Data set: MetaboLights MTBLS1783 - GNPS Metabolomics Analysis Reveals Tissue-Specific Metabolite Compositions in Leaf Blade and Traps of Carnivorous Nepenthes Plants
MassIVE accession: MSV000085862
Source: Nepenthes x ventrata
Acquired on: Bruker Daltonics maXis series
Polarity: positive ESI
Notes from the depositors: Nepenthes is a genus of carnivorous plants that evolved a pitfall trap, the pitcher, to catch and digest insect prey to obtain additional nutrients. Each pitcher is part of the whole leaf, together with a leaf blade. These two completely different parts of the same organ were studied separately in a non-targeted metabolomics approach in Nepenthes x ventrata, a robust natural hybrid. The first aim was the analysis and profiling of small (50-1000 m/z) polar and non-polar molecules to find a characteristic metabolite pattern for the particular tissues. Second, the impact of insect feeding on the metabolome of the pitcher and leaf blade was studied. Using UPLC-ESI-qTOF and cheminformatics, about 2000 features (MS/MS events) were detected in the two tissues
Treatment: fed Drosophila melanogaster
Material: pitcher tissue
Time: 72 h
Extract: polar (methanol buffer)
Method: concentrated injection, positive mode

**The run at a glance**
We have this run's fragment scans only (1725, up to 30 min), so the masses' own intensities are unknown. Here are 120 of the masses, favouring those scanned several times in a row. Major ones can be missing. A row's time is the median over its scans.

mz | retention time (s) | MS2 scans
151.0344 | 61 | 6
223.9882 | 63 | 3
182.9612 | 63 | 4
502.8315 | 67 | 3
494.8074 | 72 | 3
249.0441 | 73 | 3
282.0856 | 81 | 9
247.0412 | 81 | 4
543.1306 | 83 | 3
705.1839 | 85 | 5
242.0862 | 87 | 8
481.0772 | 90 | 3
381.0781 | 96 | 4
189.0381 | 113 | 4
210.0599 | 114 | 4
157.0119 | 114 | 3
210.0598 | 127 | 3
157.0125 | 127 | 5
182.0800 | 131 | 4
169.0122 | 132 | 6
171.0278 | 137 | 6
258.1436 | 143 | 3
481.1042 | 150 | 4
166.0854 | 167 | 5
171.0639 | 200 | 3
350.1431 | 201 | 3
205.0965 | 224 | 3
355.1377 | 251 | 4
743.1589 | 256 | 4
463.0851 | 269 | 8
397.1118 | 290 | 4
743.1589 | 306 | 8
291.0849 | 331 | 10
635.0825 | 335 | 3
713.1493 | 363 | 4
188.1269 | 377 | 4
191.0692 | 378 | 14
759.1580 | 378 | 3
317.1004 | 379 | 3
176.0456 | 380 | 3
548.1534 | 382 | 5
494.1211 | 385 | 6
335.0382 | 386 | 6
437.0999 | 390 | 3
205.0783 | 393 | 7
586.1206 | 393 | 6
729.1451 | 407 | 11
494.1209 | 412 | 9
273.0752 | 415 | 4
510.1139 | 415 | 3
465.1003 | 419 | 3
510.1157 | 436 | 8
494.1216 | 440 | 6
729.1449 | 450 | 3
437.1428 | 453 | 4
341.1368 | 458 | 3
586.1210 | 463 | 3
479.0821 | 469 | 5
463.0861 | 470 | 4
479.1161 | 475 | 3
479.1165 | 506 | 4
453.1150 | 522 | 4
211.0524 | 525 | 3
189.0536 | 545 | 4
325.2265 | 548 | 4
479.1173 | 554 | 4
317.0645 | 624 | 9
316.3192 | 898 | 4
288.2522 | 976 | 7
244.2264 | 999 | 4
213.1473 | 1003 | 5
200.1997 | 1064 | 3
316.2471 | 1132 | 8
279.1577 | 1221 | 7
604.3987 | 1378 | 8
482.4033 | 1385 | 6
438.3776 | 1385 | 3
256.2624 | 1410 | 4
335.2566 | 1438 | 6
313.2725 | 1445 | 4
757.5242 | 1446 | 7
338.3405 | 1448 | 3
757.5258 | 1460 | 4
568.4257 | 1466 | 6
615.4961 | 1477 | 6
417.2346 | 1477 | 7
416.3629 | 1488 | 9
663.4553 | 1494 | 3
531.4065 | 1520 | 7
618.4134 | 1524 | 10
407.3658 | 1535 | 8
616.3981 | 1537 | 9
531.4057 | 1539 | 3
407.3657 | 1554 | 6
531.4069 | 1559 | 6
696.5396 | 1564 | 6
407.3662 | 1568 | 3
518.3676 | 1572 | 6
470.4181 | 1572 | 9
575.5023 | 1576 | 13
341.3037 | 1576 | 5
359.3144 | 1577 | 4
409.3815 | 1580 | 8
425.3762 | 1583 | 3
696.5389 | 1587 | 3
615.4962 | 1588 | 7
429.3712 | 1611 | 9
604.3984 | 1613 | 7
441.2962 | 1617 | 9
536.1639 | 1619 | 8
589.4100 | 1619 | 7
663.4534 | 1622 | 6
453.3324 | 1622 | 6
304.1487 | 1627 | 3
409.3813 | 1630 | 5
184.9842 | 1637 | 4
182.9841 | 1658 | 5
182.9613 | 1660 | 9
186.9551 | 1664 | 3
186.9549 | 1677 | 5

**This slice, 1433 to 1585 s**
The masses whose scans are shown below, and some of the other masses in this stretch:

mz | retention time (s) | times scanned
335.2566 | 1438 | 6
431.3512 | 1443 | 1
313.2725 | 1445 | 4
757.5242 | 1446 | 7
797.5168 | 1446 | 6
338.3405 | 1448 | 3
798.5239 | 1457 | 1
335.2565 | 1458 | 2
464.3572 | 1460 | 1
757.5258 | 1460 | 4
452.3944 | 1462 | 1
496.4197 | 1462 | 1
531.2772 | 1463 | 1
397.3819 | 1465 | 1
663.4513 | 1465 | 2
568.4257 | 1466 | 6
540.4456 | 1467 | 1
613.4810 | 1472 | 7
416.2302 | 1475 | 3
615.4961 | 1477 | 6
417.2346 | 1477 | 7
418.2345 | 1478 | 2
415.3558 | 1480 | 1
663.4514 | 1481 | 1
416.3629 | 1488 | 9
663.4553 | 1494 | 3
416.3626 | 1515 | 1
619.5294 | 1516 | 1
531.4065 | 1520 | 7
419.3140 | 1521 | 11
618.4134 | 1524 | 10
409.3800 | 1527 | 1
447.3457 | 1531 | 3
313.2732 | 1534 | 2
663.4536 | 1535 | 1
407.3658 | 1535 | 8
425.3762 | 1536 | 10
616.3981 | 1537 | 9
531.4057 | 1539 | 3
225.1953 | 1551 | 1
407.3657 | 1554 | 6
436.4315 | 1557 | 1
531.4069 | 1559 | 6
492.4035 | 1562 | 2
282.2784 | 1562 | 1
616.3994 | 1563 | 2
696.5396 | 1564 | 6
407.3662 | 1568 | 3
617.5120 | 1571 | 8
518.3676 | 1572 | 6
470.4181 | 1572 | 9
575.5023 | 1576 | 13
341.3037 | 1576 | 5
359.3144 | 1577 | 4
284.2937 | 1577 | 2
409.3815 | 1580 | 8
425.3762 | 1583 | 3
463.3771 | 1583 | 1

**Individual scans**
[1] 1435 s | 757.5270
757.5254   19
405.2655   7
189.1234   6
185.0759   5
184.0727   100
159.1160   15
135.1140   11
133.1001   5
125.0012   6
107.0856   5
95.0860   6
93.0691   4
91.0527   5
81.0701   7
Low-mass fragments fit 159.1160 C12H15+, 107.0856 C8H11+, 95.0860 C7H11+, 81.0701 C6H9+. No confident formula. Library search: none.

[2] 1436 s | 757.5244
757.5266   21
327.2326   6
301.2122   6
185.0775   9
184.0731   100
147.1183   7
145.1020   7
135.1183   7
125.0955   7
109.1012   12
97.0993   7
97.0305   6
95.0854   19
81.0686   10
Tentatively the lipid SM 39:8;O3 (C44H75N2O7P, [M+H-H2O]+). Confidence 0.56.
Peak assignments:
757.5266 C44H74N2O6P+ (precursor)
184.0731 C5H15NO4P+
125.0955 C8H13O+
109.1012 C8H13+
95.0854 C7H11+

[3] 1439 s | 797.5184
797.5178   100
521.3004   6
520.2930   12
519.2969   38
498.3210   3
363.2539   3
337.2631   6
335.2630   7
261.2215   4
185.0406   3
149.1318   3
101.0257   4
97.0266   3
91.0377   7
Low-mass fragments fit 149.1318 C11H17+. No confident formula. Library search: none.

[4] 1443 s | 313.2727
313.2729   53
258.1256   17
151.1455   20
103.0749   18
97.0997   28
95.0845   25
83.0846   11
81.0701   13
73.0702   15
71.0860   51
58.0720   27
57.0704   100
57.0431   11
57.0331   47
The ion is C19H37O3+. This scan alone may not settle the call. Confidence 0.98.
Peak assignments:
313.2729 C19H37O3+ (precursor)
103.0749 C5H11O2+
95.0845 C7H11+
83.0846 C6H11+
81.0701 C6H9+
71.0860 C5H11+
57.0704 C4H9+
57.0331 C3H5O+

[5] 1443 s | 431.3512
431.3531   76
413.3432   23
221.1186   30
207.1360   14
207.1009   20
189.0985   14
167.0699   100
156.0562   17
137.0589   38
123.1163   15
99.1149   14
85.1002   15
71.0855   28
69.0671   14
Tentative composition C28H47O3+. This scan alone may not settle the call. Confidence 0.78.
Peak assignments:
431.3531 C28H47O3+ (precursor)
207.1009 C12H15O3+
167.0699 C9H11O3+
156.0562 C11H8O+•
137.0589 C8H9O2+
123.1163 C9H15+
85.1002 C6H13+
71.0855 C5H11+

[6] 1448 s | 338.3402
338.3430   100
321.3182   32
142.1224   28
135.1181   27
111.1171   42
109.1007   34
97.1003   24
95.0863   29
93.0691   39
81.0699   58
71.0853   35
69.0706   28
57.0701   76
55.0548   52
The ion is C22H44NO+. Confidence 0.99.
Peak assignments:
338.3430 C22H44NO+ (precursor)
142.1224 C8H16NO+ (C14H28 lost)
111.1171 C8H15+
109.1007 C8H13+
97.1003 C7H13+
95.0863 C7H11+
93.0691 C7H9+
81.0699 C6H9+
71.0853 C5H11+
69.0706 C5H9+
57.0701 C4H9+
55.0548 C4H7+

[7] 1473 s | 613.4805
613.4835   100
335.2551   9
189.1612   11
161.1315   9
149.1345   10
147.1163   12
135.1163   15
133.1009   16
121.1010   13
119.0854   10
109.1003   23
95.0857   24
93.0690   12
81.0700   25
Ion C39H65O5+, likely [M+H]+ of C39H64O5; structure open. Confidence 0.92.
Peak assignments:
613.4835 C39H65O5+ (precursor)
161.1315 C12H17+
147.1163 C11H15+
135.1163 C10H15+
133.1009 C10H13+
121.1010 C9H13+
119.0854 C9H11+
109.1003 C8H13+
95.0857 C7H11+
93.0690 C7H9+
81.0700 C6H9+

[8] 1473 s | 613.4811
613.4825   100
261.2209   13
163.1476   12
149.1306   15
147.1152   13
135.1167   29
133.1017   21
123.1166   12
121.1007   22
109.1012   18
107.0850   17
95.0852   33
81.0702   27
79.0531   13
Ion C39H65O5+, likely [M+H]+ of C39H64O5; structure open. Confidence 0.93.
Peak assignments:
613.4825 C39H65O5+ (precursor)
261.2209 C18H29O+
163.1476 C12H19+
135.1167 C10H15+
133.1017 C10H13+
123.1166 C9H15+
121.1007 C9H13+
109.1012 C8H13+
107.0850 C8H11+
95.0852 C7H11+
81.0702 C6H9+
79.0531 C6H7+

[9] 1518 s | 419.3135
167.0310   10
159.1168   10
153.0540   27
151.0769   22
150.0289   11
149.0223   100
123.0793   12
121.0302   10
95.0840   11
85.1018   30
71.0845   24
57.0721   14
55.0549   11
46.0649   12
The ion is C26H43O4+. Confidence 1.00.
Candidates for C26H42O4 [M+H]+, with the chance of each:
0.13 Maxacalcitol, C=C1C(=CC=C2CCCC3(C)C2CCC3C(C)OCCC(C)(C)O)CC(O)CC1O
0.11 bis(4,6-dimethylheptyl) benzene-1,2-dicarboxylate, CC(C)CC(C)CCCOC(=O)c1ccccc1C(=O)OCCCC(C)CC(C)C
0.08 Diisononyl phthalate, CC(C)CCCCCCOC(=O)c1ccccc1C(=O)OCCCCCCC(C)C
0.05 bis(4,5-dimethylheptyl) benzene-1,2-dicarboxylate, CCC(C)C(C)CCCOC(=O)c1ccccc1C(=O)OCCCC(C)C(C)CC
0.04 bis(2-ethylheptyl) benzene-1,2-dicarboxylate, CCCCCC(CC)COC(=O)c1ccccc1C(=O)OCC(CC)CCCCC
0.59 something else
Peak assignments:
159.1168 C12H15+
153.0540 C8H9O3+
149.0223 C8H5O3+
123.0793 C8H11O+
85.1018 C6H13+
71.0845 C5H11+
55.0549 C4H7+

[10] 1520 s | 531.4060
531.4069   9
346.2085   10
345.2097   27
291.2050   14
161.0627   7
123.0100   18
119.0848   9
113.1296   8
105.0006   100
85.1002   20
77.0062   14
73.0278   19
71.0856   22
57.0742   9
Ion C30H59O5S+, likely [M+H]+ of C30H58O5S; structure open. Confidence 0.94.
Peak assignments:
531.4069 C30H59O5S+ (precursor)
345.2097 C18H33O4S+ (C12H26O lost)
161.0627 C7H13O2S+
123.0100 C3H7O3S+
119.0848 C9H11+
105.0006 C3H5O2S+
85.1002 C6H13+
77.0062 C2H5OS+
73.0278 C3H5O2+
71.0856 C5H11+

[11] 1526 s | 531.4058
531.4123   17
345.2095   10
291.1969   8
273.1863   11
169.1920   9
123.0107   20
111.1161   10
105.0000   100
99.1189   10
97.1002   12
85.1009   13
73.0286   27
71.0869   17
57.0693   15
[M+H]+ of C30H58O5S; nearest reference CCCCCCCCCCCCOC(=O)CCSCCC(=O)OCCCCCCC(O)CCCCC, or a close isomer. Chain isomers are possible.
Peak assignments:
531.4123 C30H59O5S+ (precursor)
345.2095 C18H33O4S+ (C12H26O lost)
291.1969 C15H31O3S+
123.0107 C3H7O3S+
111.1161 C8H15+
105.0000 C3H5O2S+
97.1002 C7H13+
85.1009 C6H13+
73.0286 C3H5O2+

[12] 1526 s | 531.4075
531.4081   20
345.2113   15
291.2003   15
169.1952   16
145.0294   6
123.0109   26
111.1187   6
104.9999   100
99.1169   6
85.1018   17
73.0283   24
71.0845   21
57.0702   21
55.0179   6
C30H58O5S, [M+H]+: CCCCCCCCCCCCOC(=O)CCSCCC(=O)OCCCCCCC(O)CCCCC or an isomer (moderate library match). Chain isomers are possible.
Peak assignments:
531.4081 C30H59O5S+ (precursor)
169.1952 C12H25+
123.0109 C3H7O3S+
104.9999 C3H5O2S+
99.1169 C7H15+
85.1018 C6H13+
73.0283 C3H5O2+
71.0845 C5H11+

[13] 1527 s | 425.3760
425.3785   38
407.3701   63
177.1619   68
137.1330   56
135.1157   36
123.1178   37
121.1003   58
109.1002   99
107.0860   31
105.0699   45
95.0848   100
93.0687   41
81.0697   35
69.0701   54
The ion is C30H49O+. Confidence 1.00. Class: Prenol lipids.
Candidates, with the chance of each:
0.07 Betulin, C=C(C)C1CCC2(CO)CCC3(C)C(CCC4C5(C)CCC(O)C(C)(C)C5CCC43C)C12 as [M+H-H2O]+
0.04 Uvaol, CC1CCC2(CO)CCC3(C)C(=CCC4C5(C)CCC(O)C(C)(C)C5CCC43C)C2C1C as [M+H-H2O]+
0.03 Allobetulin, CC1(C)CCC23CCC4(C)C(CCC5C6(C)CCC(O)C(C)(C)C6CCC54C)C2C1OC3 as [M+H-H2O]+
0.03 Olean-13(18)-en-11-one, CC1(C)CCC2(C)CCC3(C)C(=C2C1)CC(=O)C1C2(C)CCCC(C)(C)C2CCC13C as [M+H]+
0.83 something else
Peak assignments:
425.3785 C30H49O+ (precursor)
137.1330 C10H17+
135.1157 C10H15+
121.1003 C9H13+
109.1002 C8H13+
107.0860 C8H11+
105.0699 C8H9+
95.0848 C7H11+
93.0687 C7H9+
81.0697 C6H9+
69.0701 C5H9+

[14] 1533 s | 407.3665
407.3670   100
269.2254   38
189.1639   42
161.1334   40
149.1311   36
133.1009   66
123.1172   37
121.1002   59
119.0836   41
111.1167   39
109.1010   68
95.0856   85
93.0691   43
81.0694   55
The ion is C30H47+. Confidence 1.00.
Candidates for C30H50O2 [M+H-2H2O]+, with the chance of each:
0.06 Betulin, C=C(C)C1CCC2(CO)CCC3(C)C(CCC4C5(C)CCC(O)C(C)(C)C5CCC43C)C12
0.04 Faradiol, CC1=CCC2(C)C(O)CC3(C)C(CCC4C5(C)CCC(O)C(C)(C)C5CCC43C)C2C1C
0.90 something else
Peak assignments:
407.3670 C30H47+ (precursor)
269.2254 C20H29+ (C10H18 lost)
189.1639 C14H21+
133.1009 C10H13+
123.1172 C9H15+
121.1002 C9H13+
111.1167 C8H15+
109.1010 C8H13+
95.0856 C7H11+
93.0691 C7H9+
81.0694 C6H9+

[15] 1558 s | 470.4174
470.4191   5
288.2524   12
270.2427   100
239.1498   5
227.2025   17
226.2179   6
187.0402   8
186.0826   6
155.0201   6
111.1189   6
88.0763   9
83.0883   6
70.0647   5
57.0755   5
The ion is C28H56NO4+. Confidence 0.98.
Candidates for C28H55NO4 [M+H]+, with the chance of each:
0.39 2-[dodecanoyl(2-hydroxyethyl)amino]ethyl dodecanoate, CCCCCCCCCCCC(=O)OCCN(CCO)C(=O)CCCCCCCCCCC
0.61 something else
Peak assignments:
470.4191 C28H56NO4+ (precursor)
288.2524 C16H34NO3+ (C12H22O lost)
270.2427 C16H32NO2+
88.0763 C4H10NO+
70.0647 C4H8N+

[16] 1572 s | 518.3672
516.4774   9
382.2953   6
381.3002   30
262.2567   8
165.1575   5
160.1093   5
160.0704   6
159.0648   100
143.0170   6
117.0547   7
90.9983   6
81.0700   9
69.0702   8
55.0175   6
Tentative composition C27H52NO8+. Confidence 0.58.
Candidates for C27H48O8 [M+NH4]+, with the chance of each:
0.22 2,3-diacetyloxypropyl 12-acetyloxyoctadecanoate, CCCCCCC(CCCCCCCCCCC(=O)OCC(COC(C)=O)OC(C)=O)OC(C)=O
0.07 1,3-diacetyloxypropan-2-yl 9-acetyloxyoctadecanoate, CCCCCCCCCC(CCCCCCCC(=O)OC(COC(C)=O)COC(C)=O)OC(C)=O
0.07 2,3-diacetyloxypropyl 9-acetyloxyoctadecanoate, CCCCCCCCCC(CCCCCCCC(=O)OCC(COC(C)=O)OC(C)=O)OC(C)=O
0.06 1,3-diacetyloxypropan-2-yl 12-acetyloxyoctadecanoate, CCCCCCC(CCCCCCCCCCC(=O)OC(COC(C)=O)COC(C)=O)OC(C)=O
0.06 2,3-diacetyloxypropyl 10-acetyloxyoctadecanoate, CCCCCCCCC(CCCCCCCCC(=O)OCC(COC(C)=O)OC(C)=O)OC(C)=O
0.52 something else
Peak assignments:
382.2953 C22H40NO4+ (C5H12O4 lost)
381.3002 C23H41O4+ (C4H11NO4 lost)
159.0648 C7H11O4+
117.0547 C5H9O3+
81.0700 C6H9+
69.0702 C5H9+
55.0175 C3H3O+

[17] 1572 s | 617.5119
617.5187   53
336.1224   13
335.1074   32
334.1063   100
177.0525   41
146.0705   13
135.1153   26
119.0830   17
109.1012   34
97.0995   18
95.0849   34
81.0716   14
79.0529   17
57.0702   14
Low-mass fragments fit 146.0705 C8H8N3+, 109.1012 C8H13+, 95.0849 C7H11+, 57.0702 C4H9+. No confident formula. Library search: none.

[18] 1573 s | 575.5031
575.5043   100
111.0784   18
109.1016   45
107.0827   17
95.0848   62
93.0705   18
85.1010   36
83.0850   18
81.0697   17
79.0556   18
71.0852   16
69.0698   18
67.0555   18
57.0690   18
The ion is C37H67O4+. This scan alone may not settle the call.

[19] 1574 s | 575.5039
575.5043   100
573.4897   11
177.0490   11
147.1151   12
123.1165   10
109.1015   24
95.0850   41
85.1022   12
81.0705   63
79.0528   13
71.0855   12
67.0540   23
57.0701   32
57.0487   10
Low-mass fragments fit 123.1165 C9H15+, 109.1015 C8H13+, 95.0850 C7H11+, 71.0855 C5H11+, 67.0540 C5H7+, 57.0701 C4H9+. No confident formula. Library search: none.

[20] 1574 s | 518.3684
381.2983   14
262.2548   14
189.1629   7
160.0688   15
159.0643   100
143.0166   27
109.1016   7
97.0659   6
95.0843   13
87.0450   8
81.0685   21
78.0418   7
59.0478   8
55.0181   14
Ion C27H52NO8+, likely [M+NH4]+ of C27H48O8; structure open. This scan alone may not settle the call. Confidence 0.74.
Candidates for C27H48O8 [M+NH4]+, with the chance of each:
0.15 2,3-diacetyloxypropyl 12-acetyloxyoctadecanoate, CCCCCCC(CCCCCCCCCCC(=O)OCC(COC(C)=O)OC(C)=O)OC(C)=O
0.06 2,3-diacetyloxypropyl 9-acetyloxyoctadecanoate, CCCCCCCCCC(CCCCCCCC(=O)OCC(COC(C)=O)OC(C)=O)OC(C)=O
0.05 1,3-diacetyloxypropan-2-yl 9-acetyloxyoctadecanoate, CCCCCCCCCC(CCCCCCCC(=O)OC(COC(C)=O)COC(C)=O)OC(C)=O
0.05 1,3-diacetyloxypropan-2-yl 10-acetyloxyoctadecanoate, CCCCCCCCC(CCCCCCCCC(=O)OC(COC(C)=O)COC(C)=O)OC(C)=O
0.04 2,3-diacetyloxypropyl 10-acetyloxyoctadecanoate, CCCCCCCCC(CCCCCCCCC(=O)OCC(COC(C)=O)OC(C)=O)OC(C)=O
0.65 something else
Peak assignments:
381.2983 C23H41O4+ (C4H11NO4 lost)
189.1629 C14H21+
159.0643 C7H11O4+
109.1016 C8H13+
95.0843 C7H11+
55.0181 C3H3O+

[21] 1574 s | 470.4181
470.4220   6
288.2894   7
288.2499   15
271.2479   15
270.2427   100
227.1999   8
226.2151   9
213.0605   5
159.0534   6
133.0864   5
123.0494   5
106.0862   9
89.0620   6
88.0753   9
Tentative composition C28H56NO4+. This scan alone may not settle the call. Confidence 0.89.
Candidates for C28H55NO4 [M+H]+, with the chance of each:
0.12 2-[dodecanoyl(2-hydroxyethyl)amino]ethyl dodecanoate, CCCCCCCCCCCC(=O)OCCN(CCO)C(=O)CCCCCCCCCCC
0.88 something else
Peak assignments:
470.4220 C28H56NO4+ (precursor)
288.2894 C17H38NO2+ (C11H18O2 lost)
270.2427 C16H32NO2+
227.1999 C14H27O2+
226.2151 C14H28NO+
106.0862 C4H12NO2+
88.0753 C4H10NO+

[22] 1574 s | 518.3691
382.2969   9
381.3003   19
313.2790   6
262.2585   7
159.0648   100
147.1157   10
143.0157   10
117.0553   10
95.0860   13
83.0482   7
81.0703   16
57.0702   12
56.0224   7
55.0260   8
Low-mass fragments fit 159.0648 C7H11O4+, 95.0860 C7H11+, 81.0703 C6H9+, 57.0702 C4H9+. No confident formula. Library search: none.

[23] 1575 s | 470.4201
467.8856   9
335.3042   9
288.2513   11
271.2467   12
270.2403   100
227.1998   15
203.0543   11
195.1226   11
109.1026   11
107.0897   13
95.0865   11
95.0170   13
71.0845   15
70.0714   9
Tentative composition C28H56NO4+. This scan alone may not settle the call.

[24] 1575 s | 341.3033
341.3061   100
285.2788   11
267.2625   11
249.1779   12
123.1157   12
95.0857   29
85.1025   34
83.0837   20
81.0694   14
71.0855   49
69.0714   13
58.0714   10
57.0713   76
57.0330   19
The ion is C21H41O3+. This scan alone may not settle the call.

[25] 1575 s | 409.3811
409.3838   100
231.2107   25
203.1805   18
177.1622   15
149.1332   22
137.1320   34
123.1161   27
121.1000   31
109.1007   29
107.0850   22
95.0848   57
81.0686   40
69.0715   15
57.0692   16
The ion is C30H49+. This scan alone may not settle the call.

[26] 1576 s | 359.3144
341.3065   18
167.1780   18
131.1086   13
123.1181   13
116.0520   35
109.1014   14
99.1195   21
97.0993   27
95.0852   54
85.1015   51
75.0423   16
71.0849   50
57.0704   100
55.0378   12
Tentatively the lipid MG 18:0 (C21H42O4, [M+H]+). Confidence 0.64.
Peak assignments:
109.1014 C8H13+
95.0852 C7H11+
85.1015 C6H13+
71.0849 C5H11+
57.0704 C4H9+

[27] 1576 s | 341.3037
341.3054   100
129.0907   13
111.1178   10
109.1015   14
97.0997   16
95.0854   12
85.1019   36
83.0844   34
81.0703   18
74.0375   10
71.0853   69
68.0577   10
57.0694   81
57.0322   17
Elutes with scan 26, and the two masses fit one molecule, C21H42O4, as [M+H]+ there and [M+H-H2O]+ here. The ion is then C21H41O3+.
Peak assignments:
341.3054 C21H41O3+ (precursor)
129.0907 C7H13O2+
109.1015 C8H13+
95.0854 C7H11+
85.1019 C6H13+
83.0844 C6H11+
81.0703 C6H9+
71.0853 C5H11+
57.0694 C4H9+

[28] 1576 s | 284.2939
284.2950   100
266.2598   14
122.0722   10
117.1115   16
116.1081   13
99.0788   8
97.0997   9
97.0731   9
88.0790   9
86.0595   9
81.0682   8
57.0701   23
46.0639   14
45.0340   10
Tentative composition C18H38NO+.

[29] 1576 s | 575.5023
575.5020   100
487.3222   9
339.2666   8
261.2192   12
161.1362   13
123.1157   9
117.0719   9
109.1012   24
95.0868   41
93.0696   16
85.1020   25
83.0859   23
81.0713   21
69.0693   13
The ion is C37H67O4+. This scan alone may not settle the call.

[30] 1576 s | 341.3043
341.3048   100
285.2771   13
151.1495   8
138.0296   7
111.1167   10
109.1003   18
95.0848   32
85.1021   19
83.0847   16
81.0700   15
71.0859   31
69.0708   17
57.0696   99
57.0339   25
Appears at about the same time as scan 26, and together they fit one molecule, C21H42O4, as [M+H]+ there and [M+H-H2O]+ here. Probably MG 18:0, C21H42O4, as [M+H-H2O]+. Confidence 0.77.
Peak assignments:
341.3048 C21H41O3+ (precursor)
285.2771 C18H37O2+ (C3H4O lost)
111.1167 C8H15+
109.1003 C8H13+
95.0848 C7H11+
83.0847 C6H11+
81.0700 C6H9+
71.0859 C5H11+
57.0696 C4H9+
57.0339 C3H5O+

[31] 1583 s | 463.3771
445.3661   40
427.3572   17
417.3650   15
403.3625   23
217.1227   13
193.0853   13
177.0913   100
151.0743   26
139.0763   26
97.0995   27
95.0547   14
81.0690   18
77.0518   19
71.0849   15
Tentative composition C29H51O4+. Confidence 0.66.
Candidates for C29H50O4 [M+H]+, with the chance of each:
0.14 Alpha-Tocospiro A, CC(=O)C1(O)C(C)=C(C)C(=O)C12CCC(C)(CCCC(C)CCCC(C)CCCC(C)C)O2
0.07 CC(=O)C12OC(C)(CCCC(C)CCCC(C)CCCC(C)C)CCC1(O)C(=O)C(C)=C2C
0.04 CC1=C(C)C(=O)C2(CCC(C)(CCCC(C)CCCC(C)CCCC(C)C)O2)C(C)(O)C1=O
0.75 something else
Peak assignments:
445.3661 C29H49O3+ (H2O lost)
427.3572 C29H47O2+ (2 H2O lost)
217.1227 C14H17O2+
193.0853 C11H13O3+
177.0913 C11H13O2+
151.0743 C9H11O2+
81.0690 C6H9+
71.0849 C5H11+

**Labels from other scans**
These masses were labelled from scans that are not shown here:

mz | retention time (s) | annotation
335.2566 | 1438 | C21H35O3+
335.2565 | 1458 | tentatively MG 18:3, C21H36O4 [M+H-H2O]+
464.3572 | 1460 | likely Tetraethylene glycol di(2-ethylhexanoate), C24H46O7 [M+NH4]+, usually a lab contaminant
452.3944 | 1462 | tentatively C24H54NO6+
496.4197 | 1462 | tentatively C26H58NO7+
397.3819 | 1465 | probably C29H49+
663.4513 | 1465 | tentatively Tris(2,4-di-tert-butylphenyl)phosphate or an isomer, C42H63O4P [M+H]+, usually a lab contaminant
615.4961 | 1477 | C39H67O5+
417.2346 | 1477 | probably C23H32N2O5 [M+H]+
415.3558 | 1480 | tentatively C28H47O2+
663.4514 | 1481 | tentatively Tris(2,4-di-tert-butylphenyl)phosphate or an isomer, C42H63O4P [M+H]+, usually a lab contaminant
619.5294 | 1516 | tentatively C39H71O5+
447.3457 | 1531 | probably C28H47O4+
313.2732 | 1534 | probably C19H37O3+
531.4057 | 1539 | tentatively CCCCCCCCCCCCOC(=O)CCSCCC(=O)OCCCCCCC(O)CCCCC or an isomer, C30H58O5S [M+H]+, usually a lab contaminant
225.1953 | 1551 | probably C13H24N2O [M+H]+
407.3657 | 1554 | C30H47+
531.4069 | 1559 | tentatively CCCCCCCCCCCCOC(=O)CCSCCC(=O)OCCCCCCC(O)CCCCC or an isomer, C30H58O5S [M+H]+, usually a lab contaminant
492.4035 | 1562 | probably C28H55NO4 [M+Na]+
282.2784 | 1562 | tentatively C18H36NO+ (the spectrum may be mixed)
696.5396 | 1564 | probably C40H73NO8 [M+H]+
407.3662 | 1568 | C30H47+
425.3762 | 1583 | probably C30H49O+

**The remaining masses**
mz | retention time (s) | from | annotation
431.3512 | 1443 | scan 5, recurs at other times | tentatively C28H47O3+ (perhaps background, or a peak's tail)
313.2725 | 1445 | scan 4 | probably C19H37O3+
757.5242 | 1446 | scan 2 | tentatively SM 39:8;O3, C44H75N2O7P [M+H-H2O]+
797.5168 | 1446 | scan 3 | unassigned
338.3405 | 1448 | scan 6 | C22H44NO+
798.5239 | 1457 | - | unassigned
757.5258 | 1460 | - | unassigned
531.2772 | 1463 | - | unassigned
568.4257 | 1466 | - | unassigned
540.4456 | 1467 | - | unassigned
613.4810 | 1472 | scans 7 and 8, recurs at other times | probably C39H64O5 [M+H]+ (perhaps background, or a peak's tail)
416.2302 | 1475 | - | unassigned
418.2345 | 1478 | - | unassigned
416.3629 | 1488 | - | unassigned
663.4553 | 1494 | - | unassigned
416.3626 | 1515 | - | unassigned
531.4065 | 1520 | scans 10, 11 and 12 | tentatively CCCCCCCCCCCCOC(=O)CCSCCC(=O)OCCCCCCC(O)CCCCC or an isomer, C30H58O5S [M+H]+, usually a lab contaminant
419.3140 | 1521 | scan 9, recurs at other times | C26H43O4+ (perhaps background, or a peak's tail)
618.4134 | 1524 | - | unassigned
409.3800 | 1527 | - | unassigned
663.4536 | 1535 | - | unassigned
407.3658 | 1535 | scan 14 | C30H47+
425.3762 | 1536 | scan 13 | C30H49O+
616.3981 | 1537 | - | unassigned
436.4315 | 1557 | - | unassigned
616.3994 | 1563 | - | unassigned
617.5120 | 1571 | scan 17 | unassigned
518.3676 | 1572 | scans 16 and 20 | probably C27H48O8 [M+NH4]+
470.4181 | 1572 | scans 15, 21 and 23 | C28H56NO4+
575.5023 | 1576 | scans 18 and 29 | probably C37H67O4+
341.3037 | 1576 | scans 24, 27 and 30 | likely MG 18:0, C21H42O4 [M+H-H2O]+
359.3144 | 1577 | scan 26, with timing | probably [M+H]+ of the molecule that gives 341.3037 (likely MG 18:0)
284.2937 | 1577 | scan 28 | tentatively C18H38NO+
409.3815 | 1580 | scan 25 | probably C30H49+
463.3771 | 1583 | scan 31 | tentatively C29H51O4+

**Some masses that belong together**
- At 1576 s, 2 masses probably come from one molecule, likely MG 18:0 (C21H42O4): 341.3037 [M+H-H2O]+ and 359.3144 [M+H]+.